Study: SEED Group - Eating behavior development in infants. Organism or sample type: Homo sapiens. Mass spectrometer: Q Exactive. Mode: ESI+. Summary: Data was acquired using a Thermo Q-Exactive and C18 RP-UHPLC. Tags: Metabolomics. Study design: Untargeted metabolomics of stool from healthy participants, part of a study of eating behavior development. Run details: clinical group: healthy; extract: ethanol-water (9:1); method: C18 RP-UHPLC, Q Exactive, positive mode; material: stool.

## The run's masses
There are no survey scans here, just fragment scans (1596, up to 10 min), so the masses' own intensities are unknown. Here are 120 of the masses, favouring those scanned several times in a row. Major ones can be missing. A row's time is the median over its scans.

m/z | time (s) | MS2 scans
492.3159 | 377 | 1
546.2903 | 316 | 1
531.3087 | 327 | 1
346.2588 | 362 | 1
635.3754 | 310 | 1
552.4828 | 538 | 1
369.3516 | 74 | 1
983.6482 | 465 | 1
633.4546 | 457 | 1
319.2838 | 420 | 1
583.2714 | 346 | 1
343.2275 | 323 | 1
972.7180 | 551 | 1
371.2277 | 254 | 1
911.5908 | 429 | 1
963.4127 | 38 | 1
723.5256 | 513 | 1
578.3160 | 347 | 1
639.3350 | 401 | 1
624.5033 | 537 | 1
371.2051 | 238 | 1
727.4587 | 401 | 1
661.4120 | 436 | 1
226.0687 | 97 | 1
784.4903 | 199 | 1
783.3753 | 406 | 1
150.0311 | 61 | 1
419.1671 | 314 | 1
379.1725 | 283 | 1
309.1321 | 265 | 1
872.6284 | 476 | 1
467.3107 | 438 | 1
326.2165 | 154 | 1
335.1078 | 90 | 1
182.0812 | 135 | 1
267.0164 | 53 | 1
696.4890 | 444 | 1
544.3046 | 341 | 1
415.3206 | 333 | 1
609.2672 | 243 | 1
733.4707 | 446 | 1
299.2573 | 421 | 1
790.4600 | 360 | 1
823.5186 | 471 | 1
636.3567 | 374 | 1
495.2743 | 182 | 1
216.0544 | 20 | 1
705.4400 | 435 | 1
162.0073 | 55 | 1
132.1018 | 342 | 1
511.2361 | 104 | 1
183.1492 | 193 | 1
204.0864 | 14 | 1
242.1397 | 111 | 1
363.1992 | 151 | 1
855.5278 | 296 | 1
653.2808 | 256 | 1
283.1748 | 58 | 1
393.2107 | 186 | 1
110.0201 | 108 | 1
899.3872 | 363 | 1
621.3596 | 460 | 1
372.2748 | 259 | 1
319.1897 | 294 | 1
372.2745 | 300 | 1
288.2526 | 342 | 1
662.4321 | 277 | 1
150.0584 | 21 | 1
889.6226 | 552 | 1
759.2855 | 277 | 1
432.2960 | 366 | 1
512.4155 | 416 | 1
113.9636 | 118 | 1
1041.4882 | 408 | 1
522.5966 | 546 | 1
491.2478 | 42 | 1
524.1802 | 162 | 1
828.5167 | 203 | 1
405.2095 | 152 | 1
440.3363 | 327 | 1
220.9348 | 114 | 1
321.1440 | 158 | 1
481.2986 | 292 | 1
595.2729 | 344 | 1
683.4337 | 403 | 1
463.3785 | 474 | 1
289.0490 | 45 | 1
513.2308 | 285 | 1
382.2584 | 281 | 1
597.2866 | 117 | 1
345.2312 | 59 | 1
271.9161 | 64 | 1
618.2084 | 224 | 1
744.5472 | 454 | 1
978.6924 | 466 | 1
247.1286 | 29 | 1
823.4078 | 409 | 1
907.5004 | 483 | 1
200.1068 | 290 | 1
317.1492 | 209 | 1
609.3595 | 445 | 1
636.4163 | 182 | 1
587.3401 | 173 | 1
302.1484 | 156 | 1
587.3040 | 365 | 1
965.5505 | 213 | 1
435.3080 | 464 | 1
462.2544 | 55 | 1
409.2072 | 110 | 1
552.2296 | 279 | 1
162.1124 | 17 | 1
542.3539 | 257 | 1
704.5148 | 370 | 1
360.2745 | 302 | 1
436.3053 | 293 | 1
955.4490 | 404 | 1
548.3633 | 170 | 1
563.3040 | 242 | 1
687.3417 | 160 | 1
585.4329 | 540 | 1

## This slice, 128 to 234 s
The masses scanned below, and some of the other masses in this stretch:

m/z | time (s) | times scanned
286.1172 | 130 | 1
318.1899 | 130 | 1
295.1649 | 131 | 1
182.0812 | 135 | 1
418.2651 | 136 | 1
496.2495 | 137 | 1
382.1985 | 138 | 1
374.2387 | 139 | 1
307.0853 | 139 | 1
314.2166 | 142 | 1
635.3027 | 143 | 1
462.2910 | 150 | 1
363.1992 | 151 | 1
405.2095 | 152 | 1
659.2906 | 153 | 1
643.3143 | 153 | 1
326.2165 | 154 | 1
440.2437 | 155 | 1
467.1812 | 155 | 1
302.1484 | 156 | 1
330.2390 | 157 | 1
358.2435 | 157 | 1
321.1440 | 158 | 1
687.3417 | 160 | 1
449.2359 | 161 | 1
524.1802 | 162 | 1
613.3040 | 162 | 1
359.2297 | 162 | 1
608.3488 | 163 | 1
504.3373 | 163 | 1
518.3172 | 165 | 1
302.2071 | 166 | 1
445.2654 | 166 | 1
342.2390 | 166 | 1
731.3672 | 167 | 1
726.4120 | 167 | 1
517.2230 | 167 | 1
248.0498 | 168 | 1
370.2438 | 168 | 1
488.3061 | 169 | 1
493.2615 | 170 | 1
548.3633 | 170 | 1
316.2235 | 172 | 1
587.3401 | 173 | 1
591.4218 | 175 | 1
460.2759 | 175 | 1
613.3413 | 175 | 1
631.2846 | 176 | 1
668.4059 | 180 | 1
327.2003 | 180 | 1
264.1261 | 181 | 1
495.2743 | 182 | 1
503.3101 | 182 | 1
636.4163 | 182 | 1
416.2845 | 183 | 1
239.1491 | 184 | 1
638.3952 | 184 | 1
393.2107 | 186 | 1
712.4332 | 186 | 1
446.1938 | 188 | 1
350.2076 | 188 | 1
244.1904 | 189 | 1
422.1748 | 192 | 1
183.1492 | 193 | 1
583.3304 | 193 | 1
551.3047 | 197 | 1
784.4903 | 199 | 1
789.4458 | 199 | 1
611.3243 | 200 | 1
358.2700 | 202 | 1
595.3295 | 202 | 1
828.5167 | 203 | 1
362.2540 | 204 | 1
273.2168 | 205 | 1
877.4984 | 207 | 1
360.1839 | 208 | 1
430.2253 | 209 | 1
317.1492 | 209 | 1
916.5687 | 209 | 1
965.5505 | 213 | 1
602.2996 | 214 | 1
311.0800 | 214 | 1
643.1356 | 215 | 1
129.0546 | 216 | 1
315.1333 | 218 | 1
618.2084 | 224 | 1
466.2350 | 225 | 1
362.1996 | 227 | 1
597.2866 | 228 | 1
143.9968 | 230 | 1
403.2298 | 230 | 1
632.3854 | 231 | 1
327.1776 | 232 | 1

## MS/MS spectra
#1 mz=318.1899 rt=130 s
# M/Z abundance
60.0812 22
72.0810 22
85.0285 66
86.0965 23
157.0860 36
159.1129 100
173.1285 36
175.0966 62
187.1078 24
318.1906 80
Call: Fragments are those of a acylcarnitine. Mass fits CAR 8:1;O2, C15H27NO6, as [M+H]+.
Fragment ions: 318.1906 = C15H28NO6+ precursor; 175.0966 = C8H15O4+; 157.0860 = C8H13O3+; 86.0965 = C5H12N+; 85.0285 = C4H5O2+; 72.0810 = C4H10N+; 60.0812 = C3H10N+

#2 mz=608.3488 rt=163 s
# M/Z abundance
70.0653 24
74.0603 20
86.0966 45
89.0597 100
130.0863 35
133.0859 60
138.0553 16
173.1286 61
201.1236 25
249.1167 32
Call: The ion is C25H54NO15+. (p = 0.91). Class: Organooxygen compounds. A better scan would help confirm this.
Fragment ions: 89.0597 = C4H9O2+

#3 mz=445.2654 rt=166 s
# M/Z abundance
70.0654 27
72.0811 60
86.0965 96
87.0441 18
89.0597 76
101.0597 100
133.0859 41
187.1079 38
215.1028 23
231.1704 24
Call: Tentative composition C20H37N4O7+. (p = 0.53).
Fragment ions: 231.1704 = C11H23N2O3+; 215.1028 = C9H15N2O4+; 187.1079 = C8H15N2O3+; 101.0597 = C5H9O2+; 89.0597 = C4H9O2+; 87.0441 = C4H7O2+; 86.0965 = C5H12N+; 72.0811 = C4H10N+; 70.0654 = C4H8N+

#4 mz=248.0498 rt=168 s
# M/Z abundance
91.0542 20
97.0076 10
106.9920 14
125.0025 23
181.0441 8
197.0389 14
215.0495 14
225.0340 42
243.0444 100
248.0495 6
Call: By mass alone: 91.0542 C7H7+. Formula: undetermined. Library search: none.

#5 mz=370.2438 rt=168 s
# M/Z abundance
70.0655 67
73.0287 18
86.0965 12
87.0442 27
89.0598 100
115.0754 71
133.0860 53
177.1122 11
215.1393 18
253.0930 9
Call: The ion is C16H36NO8+. A better scan would help confirm this. (p = 0.95).
Fragment ions: 177.1122 = C8H17O4+; 115.0754 = C6H11O2+; 89.0598 = C4H9O2+; 87.0442 = C4H7O2+; 73.0287 = C3H5O2+

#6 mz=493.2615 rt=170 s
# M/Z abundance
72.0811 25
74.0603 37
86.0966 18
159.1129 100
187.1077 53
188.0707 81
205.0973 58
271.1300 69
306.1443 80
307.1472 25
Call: By mass alone: 159.1129 C7H15N2O2+, 86.0966 C5H12N+, 74.0603 C3H8NO+, 72.0811 C4H10N+. Formula: undetermined. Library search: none.

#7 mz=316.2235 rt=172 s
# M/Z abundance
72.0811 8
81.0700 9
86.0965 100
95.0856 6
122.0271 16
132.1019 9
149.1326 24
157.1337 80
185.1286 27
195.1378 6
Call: Tentatively Ala-Leu-Ile, CCC(C)C(NC(=O)C(CC(C)C)NC(=O)C(C)N)C(=O)O or a related isomer (C15H29N3O4, [M+H]+). (p = 0.51).
Fragment ions: 195.1378 = C12H19O2+; 185.1286 = C9H17N2O2+; 157.1337 = C8H17N2O+; 149.1326 = C11H17+; 132.1019 = C6H14NO2+; 95.0856 = C7H11+; 86.0965 = C5H12N+; 81.0700 = C6H9+; 72.0811 = C4H10N+

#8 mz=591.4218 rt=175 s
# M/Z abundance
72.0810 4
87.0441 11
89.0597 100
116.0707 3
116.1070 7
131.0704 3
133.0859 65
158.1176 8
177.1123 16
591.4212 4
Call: Tentative composition C33H60NaO7+. This spectrum alone may not be enough to confirm it. (p = 0.53).
Fragment ions: 591.4212 = C33H60NaO7+ precursor; 87.0441 = C4H7O2+
Possible structures for C33H60O7 [M+Na]+ (probability): CCCC(C)C=C(C)C(O)C(C)C=CCCC(O)C(C)C(O)C(C)C(O)C(C)C1OC(C(C)C(=O)O)CCC1C, p=0.22; CCCCCCCCCCCCC(O)C1CCC(C(O)CCC(O)CCCCCC2CC(CC(C)=O)C(=O)O2)O1, p=0.05; CCCC(O)C=C(C)C(C)C(C)C=CCCC(O)C(C)C(O)C(C)C(O)C(C)C1OC(C(C)C(=O)O)CCC1C, p=0.03; not listed, p=0.70

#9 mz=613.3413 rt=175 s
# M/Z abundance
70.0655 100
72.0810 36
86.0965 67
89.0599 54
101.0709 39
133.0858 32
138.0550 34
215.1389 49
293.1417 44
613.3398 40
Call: By mass alone: 138.0550 C7H8NO2+, 101.0709 C4H9N2O+, 89.0599 C4H9O2+, 86.0965 C5H12N+, 72.0810 C4H10N+, 70.0655 C4H8N+. Formula: undetermined. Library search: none.

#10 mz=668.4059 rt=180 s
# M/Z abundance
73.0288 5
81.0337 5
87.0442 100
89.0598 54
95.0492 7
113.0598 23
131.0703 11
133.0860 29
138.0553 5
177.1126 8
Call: Tentative composition C28H62NO16+. Another ion of the same compound would help confirm this. (p = 0.67).
Fragment ions: 177.1126 = C8H17O4+; 138.0553 = C7H8NO2+; 131.0703 = C6H11O3+; 113.0598 = C6H9O2+; 95.0492 = C6H7O+; 89.0598 = C4H9O2+; 87.0442 = C4H7O2+; 81.0337 = C5H5O+; 73.0288 = C3H5O2+

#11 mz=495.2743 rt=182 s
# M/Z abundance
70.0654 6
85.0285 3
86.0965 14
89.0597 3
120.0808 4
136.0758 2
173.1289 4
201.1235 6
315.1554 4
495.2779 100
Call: By mass alone: 136.0758 C8H10NO+, 120.0808 C8H10N+, 89.0597 C4H9O2+, 86.0965 C5H12N+, 85.0285 C4H5O2+, 70.0654 C4H8N+. Formula: undetermined. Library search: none.

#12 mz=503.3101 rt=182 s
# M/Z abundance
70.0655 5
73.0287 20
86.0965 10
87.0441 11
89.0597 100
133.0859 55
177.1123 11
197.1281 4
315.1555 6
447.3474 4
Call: By mass alone: 89.0597 C4H9O2+, 87.0441 C4H7O2+, 86.0965 C5H12N+, 73.0287 C3H5O2+. Candidate ion formulas, none certain: C28H43N2O6+ 0.28. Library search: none.

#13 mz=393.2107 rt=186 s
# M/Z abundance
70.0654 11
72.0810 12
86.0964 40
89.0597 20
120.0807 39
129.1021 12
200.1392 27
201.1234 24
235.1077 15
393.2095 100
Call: By mass alone: 120.0807 C8H10N+, 89.0597 C4H9O2+, 86.0964 C5H12N+, 72.0810 C4H10N+, 70.0654 C4H8N+. Formula: undetermined. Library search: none. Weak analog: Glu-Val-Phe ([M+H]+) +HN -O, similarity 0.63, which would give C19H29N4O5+.

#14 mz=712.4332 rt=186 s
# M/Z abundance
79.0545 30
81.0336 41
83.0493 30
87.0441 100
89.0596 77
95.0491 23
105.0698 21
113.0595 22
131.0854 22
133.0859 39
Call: Tentative composition C30H66NO17+. Another ion of the same compound would help confirm this. (p = 0.77).
Fragment ions: 131.0854 = C10H11+; 113.0595 = C6H9O2+; 105.0698 = C8H9+; 95.0491 = C6H7O+; 89.0596 = C4H9O2+; 87.0441 = C4H7O2+; 83.0493 = C5H7O+; 81.0336 = C5H5O+; 79.0545 = C6H7+

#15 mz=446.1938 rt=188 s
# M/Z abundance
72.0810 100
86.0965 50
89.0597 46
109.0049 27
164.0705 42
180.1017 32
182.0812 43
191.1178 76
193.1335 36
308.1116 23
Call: By mass alone: 89.0597 C4H9O2+, 86.0965 C5H12N+, 72.0810 C4H10N+. Candidate ion formulas, none certain: C22H28N3O7+ 0.09. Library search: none.

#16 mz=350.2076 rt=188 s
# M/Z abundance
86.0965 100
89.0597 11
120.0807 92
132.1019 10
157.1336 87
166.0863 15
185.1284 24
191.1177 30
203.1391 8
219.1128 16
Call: Likely formula C18H27N3O4 ([M+H]+, ion C18H28N3O4+). (p = 0.97).
Fragment ions: 219.1128 = C12H15N2O2+; 203.1391 = C9H19N2O3+; 191.1177 = C11H15N2O+; 185.1284 = C9H17N2O2+; 166.0863 = C9H12NO2+; 157.1336 = C8H17N2O+; 132.1019 = C6H14NO2+; 120.0807 = C8H10N+; 86.0965 = C5H12N+
Possible structures for C18H27N3O4 [M+H]+ (probability): Ala-Phe-Leu, CC(C)CC(NC(=O)C(Cc1ccccc1)NC(=O)C(C)N)C(=O)O, p=0.16; Ala-Phe-Ile, CCC(C)C(NC(=O)C(Cc1ccccc1)NC(=O)C(C)N)C(=O)O, p=0.12; not listed, p=0.72

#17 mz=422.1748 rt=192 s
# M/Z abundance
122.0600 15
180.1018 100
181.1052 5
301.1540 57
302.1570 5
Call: Tentative composition C20H28N3O5S+. (p = 0.62).
Fragment ions: 301.1540 = C17H21N2O3+; 180.1018 = C10H14NO2+; 122.0600 = C7H8NO+

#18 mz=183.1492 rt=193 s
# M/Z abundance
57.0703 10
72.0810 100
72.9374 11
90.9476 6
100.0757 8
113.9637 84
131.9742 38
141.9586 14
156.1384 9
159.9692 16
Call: Likely formula C10H18N2O ([M+H]+, ion C10H19N2O+). Some main peaks are unassigned, so the spectrum may be mixed.

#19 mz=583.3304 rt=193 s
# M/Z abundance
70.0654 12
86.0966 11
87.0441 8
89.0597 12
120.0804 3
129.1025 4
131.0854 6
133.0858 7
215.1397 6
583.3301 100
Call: By mass alone: 131.0854 C10H11+, 129.1025 C6H13N2O+, 120.0804 C8H10N+, 89.0597 C4H9O2+, 87.0441 C4H7O2+, 86.0966 C5H12N+, 70.0654 C4H8N+. Formula: undetermined. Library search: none.

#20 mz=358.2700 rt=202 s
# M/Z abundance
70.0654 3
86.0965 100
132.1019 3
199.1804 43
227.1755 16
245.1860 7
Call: Likely formula C18H35N3O4 ([M+H]+, ion C18H36N3O4+). (p = 0.98).
Fragment ions: 245.1860 = C12H25N2O3+; 227.1755 = C12H23N2O2+; 199.1804 = C11H23N2O+; 86.0965 = C5H12N+
Possible structures for C18H35N3O4 [M+H]+ (probability): Leu-leu-leu, CC(C)CC(N)C(=O)NC(CC(C)C)C(=O)NC(CC(C)C)C(=O)O, p=0.15; Ile-Ile-Ile, CCC(C)C(N)C(=O)NC(C(=O)NC(C(=O)O)C(C)CC)C(C)CC, p=0.04; not listed, p=0.81

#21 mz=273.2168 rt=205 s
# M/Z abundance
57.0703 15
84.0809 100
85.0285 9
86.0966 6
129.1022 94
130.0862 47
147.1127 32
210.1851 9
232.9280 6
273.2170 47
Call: Neutral formula C14H28N2O3 ([M+H]+); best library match Lys-C8:0, SMILES NCCCCC(NC(=O)CCCCCCC)C(=O)O. A positional isomer or stereoisomer could give the same spectrum.
Fragment ions: 273.2170 = C14H29N2O3+ precursor; 210.1851 = C13H24NO+ (loss of CH5NO2); 147.1127 = C6H15N2O2+; 130.0862 = C6H12NO2+; 129.1022 = C6H13N2O+; 84.0809 = C5H10N+; 57.0703 = C4H9+

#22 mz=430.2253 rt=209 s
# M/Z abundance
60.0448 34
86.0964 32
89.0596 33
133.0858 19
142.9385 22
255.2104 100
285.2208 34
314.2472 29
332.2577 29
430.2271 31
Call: Candidate ion formulas, none certain: C21H36NO6S+ 0.73. Assuming C21H36NO6S+: assigned ions: 332.2577 C21H34NO2+, 285.2208 C20H29O+, 255.2104 C19H27+, 86.0964 C5H12N+, 60.0448 C2H6NO+. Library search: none.

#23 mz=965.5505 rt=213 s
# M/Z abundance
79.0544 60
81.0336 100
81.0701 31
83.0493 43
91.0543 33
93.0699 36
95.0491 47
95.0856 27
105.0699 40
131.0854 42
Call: Likely formula C22H42O11 ([2M+H]+, ion C44H85O22+). Another ion of the same compound would help confirm this. (p = 0.75).
Fragment ions: 131.0854 = C10H11+; 105.0699 = C8H9+; 95.0856 = C7H11+; 95.0491 = C6H7O+; 93.0699 = C7H9+; 91.0543 = C7H7+; 83.0493 = C5H7O+; 81.0701 = C6H9+; 81.0336 = C5H5O+; 79.0544 = C6H7+

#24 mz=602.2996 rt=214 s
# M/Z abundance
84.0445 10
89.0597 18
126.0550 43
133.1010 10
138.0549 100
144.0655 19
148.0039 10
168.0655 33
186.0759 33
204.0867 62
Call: Tentative composition C29H48NO10S+. (p = 0.61).
Fragment ions: 204.0867 = C8H14NO5+; 186.0759 = C8H12NO4+; 168.0655 = C8H10NO3+; 144.0655 = C6H10NO3+; 138.0549 = C7H8NO2+; 126.0550 = C6H8NO2+; 89.0597 = C4H9O2+; 84.0445 = C4H6NO+

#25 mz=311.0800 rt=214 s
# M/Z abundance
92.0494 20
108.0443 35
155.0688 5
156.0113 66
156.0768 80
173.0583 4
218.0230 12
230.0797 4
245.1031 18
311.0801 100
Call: Sulfadimethoxine, C12H14N4O4S, [M+H]+, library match (level 2). SMILES O=S(=O)(Nc1cc(OC)nc(OC)n1)c1ccc(N)cc1 Could also be Sulfadoxine (COc1ncnc(NS(=O)(=O)c2ccc(N)cc2)c1OC).
Fragment ions: 311.0801 = C12H15N4O4S+ precursor; 245.1031 = C12H13N4O2+ (loss of H2O2S); 218.0230 = C6H8N3O4S+ (loss of C6H7N); 156.0768 = C6H10N3O2+; 156.0113 = C6H6NO2S+; 108.0443 = C6H6NO+; 92.0494 = C6H6N+

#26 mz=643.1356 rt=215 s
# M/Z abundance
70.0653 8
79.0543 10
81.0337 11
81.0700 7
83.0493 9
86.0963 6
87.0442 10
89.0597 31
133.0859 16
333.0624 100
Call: Elutes with scan 25, and the two masses fit one molecule, C12H14N4O4S, as [M+H]+ there and [2M+Na]+ here. [2M+Na]+ of C12H14N4O4S, probably Sulfadimethoxine, COc1cc(NS(=O)(=O)c2ccc(N)cc2)nc(OC)n1. (p = 0.72). Class: Benzene and substituted derivatives. Another ion of the same compound would help confirm this.
Fragment ions: 89.0597 = C4H9O2+; 87.0442 = C4H7O2+; 86.0963 = C5H12N+; 83.0493 = C5H7O+; 81.0700 = C6H9+; 81.0337 = C5H5O+; 79.0543 = C6H7+; 70.0653 = C4H8N+

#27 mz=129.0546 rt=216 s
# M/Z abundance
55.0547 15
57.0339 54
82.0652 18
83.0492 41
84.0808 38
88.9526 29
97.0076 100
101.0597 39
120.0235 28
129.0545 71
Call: Precursor loses CO to 101.0597, CH2O2 to 83.0492, C2H2O3 to 55.0547. By mass alone: 101.0597 C5H9O2+, 83.0492 C5H7O+, 57.0339 C3H5O+, 55.0547 C4H7+. Formula: undetermined. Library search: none.

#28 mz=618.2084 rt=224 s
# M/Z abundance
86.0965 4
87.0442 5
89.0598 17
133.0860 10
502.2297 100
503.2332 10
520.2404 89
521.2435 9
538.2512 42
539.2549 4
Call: Precursor loses SO3 to 538.2512. By mass alone: 89.0598 C4H9O2+, 87.0442 C4H7O2+. Formula: undetermined. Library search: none.

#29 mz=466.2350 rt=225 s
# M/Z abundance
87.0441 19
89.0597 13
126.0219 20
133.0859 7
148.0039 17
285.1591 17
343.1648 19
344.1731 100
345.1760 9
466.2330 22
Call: By mass alone: 89.0597 C4H9O2+, 87.0441 C4H7O2+. Formula: undetermined. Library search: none.

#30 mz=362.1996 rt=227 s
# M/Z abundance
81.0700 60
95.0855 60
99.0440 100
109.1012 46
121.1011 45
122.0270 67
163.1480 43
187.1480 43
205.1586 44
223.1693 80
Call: Likely formula C17H31NO5S ([M+H]+, ion C17H32NO5S+). (p = 0.77).
Fragment ions: 223.1693 = C14H23O2+; 205.1586 = C14H21O+; 187.1480 = C14H19+; 163.1480 = C12H19+; 122.0270 = C3H8NO2S+; 121.1011 = C9H13+; 109.1012 = C8H13+; 99.0440 = C5H7O2+; 95.0855 = C7H11+; 81.0700 = C6H9+

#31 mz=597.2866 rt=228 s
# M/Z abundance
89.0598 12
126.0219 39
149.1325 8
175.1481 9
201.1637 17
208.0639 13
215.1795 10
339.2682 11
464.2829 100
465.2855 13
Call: The ion is C26H49N2O9S2+.

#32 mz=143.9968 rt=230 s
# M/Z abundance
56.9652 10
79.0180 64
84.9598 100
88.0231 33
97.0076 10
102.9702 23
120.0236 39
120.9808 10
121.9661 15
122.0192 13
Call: Likely inorganic or metal-containing ion. A better scan would help confirm this. (p = 0.78)

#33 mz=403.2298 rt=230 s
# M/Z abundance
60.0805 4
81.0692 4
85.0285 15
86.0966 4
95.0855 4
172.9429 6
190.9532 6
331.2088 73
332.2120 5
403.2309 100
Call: Tentative composition C18H36NaO8+. (p = 0.63).
Fragment ions: 403.2309 = C18H36NaO8+ precursor; 331.2088 = C15H32NaO6+ (loss of C3H4O2); 95.0855 = C7H11+; 85.0285 = C4H5O2+; 81.0692 = C6H9+
Possible structures for C18H36O8 [M+Na]+ (probability): CCC(C)COCCOCCOCCOCCOCCOCCC(=O)O, p=0.14; CCCCCOCCOCCOCCOCCOCCOCCC(=O)O, p=0.06; not listed, p=0.80

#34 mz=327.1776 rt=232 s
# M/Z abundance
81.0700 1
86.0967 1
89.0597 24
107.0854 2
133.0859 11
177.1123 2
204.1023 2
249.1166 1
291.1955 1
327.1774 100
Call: Likely formula C15H28O6 ([M+Na]+, ion C15H28NaO6+). (p = 0.78).
Fragment ions: 327.1774 = C15H28NaO6+ precursor; 177.1123 = C8H17O4+; 107.0854 = C8H11+; 89.0597 = C4H9O2+; 81.0700 = C6H9+

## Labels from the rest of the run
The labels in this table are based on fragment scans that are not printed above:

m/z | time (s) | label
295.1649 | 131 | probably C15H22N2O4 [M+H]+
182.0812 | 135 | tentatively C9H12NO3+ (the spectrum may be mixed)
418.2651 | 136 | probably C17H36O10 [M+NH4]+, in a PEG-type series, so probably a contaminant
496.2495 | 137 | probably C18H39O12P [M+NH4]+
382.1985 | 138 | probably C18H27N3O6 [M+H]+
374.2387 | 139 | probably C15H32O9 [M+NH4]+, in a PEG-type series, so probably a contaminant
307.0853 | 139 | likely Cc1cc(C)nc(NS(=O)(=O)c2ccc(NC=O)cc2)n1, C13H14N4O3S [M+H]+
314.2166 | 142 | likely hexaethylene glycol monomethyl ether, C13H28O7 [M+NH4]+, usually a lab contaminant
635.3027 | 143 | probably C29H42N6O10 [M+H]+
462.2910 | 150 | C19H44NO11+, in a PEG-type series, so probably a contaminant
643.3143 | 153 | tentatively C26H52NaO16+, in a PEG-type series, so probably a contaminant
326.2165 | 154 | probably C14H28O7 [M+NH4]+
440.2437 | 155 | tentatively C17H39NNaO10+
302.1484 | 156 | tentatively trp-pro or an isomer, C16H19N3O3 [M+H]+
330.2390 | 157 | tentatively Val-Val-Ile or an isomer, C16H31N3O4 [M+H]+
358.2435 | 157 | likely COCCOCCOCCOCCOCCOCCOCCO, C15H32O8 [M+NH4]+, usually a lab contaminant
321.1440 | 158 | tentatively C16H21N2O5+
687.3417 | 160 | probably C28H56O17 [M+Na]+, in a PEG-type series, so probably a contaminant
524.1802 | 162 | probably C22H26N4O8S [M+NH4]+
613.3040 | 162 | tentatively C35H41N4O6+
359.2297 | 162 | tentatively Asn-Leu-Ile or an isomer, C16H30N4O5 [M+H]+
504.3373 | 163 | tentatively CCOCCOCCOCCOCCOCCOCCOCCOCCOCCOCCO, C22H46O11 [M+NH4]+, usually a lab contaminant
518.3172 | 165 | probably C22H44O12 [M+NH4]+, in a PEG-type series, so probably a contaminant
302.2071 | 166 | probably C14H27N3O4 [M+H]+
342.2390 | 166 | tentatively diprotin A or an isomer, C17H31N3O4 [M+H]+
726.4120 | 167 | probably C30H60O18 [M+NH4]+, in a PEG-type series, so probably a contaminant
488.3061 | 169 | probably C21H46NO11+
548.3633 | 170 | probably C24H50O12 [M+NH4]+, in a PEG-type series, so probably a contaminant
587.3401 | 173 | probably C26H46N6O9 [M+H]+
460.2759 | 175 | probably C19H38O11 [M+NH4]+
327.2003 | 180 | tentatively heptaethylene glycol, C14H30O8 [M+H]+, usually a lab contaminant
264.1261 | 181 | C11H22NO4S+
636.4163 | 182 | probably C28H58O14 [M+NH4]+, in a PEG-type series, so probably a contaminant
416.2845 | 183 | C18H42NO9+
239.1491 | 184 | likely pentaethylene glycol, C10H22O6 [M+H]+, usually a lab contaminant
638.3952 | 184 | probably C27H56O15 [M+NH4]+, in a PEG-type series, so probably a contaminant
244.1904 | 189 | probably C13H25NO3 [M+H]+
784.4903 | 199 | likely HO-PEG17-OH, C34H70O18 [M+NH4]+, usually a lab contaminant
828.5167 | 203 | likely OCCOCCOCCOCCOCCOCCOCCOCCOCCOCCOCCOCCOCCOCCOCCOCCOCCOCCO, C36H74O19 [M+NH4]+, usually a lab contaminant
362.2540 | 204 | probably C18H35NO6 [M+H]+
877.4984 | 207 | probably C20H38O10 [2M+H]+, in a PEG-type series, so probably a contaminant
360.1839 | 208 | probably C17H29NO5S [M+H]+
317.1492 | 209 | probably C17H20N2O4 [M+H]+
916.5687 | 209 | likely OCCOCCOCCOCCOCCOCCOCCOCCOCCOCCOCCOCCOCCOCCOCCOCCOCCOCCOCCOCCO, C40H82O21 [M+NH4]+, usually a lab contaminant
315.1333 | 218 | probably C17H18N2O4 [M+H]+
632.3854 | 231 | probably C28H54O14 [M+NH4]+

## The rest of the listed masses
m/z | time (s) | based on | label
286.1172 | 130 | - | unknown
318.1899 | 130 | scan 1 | CAR 8:1;O2, C15H27NO6 [M+H]+
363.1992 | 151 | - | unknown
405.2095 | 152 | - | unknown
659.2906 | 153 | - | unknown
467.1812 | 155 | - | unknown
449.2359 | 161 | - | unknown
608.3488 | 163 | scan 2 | probably C25H54NO15+
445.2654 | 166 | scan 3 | tentatively C20H37N4O7+
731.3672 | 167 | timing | probably [M+Na]+ of the molecule that gives 726.4120 (C30H60O18), in a PEG-type series, so probably a contaminant
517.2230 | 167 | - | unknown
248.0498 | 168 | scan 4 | unknown
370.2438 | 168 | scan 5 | probably C16H36NO8+
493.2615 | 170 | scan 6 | unknown
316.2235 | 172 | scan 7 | tentatively Ala-Leu-Ile or an isomer, C15H29N3O4 [M+H]+
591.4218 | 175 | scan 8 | tentatively C33H60NaO7+
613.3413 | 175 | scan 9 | unknown
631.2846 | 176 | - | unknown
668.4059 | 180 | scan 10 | tentatively C28H62NO16+
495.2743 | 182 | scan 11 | unknown
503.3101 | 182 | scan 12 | unknown
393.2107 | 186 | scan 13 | unknown
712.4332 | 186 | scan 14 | tentatively C30H66NO17+
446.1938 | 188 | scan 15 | unknown
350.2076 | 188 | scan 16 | probably C18H27N3O4 [M+H]+
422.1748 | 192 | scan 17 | tentatively C20H28N3O5S+
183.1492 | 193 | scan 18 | probably C10H18N2O [M+H]+ (the spectrum may be mixed)
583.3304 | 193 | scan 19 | unknown
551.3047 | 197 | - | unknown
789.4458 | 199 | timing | probably [M+Na]+ of the molecule that gives 784.4903 (likely HO-PEG17-OH), usually a lab contaminant
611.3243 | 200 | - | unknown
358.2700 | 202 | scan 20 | probably C18H35N3O4 [M+H]+
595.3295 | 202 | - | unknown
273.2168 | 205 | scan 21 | putatively Lys-C8:0, C14H28N2O3 [M+H]+
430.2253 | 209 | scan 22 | unknown
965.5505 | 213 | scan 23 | probably C22H42O11 [2M+H]+, in a PEG-type series, so probably a contaminant
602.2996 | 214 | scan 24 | tentatively C29H48NO10S+
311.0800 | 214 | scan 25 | putatively Sulfadimethoxine or an isomer, C12H14N4O4S [M+H]+, often an added standard
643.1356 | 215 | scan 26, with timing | probably [2M+Na]+ of the molecule that gives 311.0800 (putatively Sulfadimethoxine or an isomer), often an added standard
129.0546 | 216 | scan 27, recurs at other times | unknown (perhaps background, or a peak's tail)
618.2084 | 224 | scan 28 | unknown
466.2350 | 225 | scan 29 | unknown
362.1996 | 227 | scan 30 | probably C17H31NO5S [M+H]+
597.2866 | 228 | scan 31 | probably C26H49N2O9S2+
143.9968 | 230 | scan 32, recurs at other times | probably an inorganic or metal-containing ion (perhaps background, or a peak's tail)
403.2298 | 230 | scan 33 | tentatively C18H36NaO8+
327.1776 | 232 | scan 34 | probably C15H28O6 [M+Na]+

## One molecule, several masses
- At 167 s, 2 masses probably come from one molecule, C30H60O18, in a PEG-type series, so probably a contaminant: 726.4120 [M+NH4]+ and 731.3672 [M+Na]+.
- At 199 s, 2 masses probably come from one molecule, likely HO-PEG17-OH (C34H70O18), usually a lab contaminant: 784.4903 [M+NH4]+ and 789.4458 [M+Na]+.
- At 214 s, 2 masses probably come from one molecule, putatively Sulfadimethoxine or an isomer (C12H14N4O4S), often an added standard: 311.0800 [M+H]+ and 643.1356 [2M+Na]+.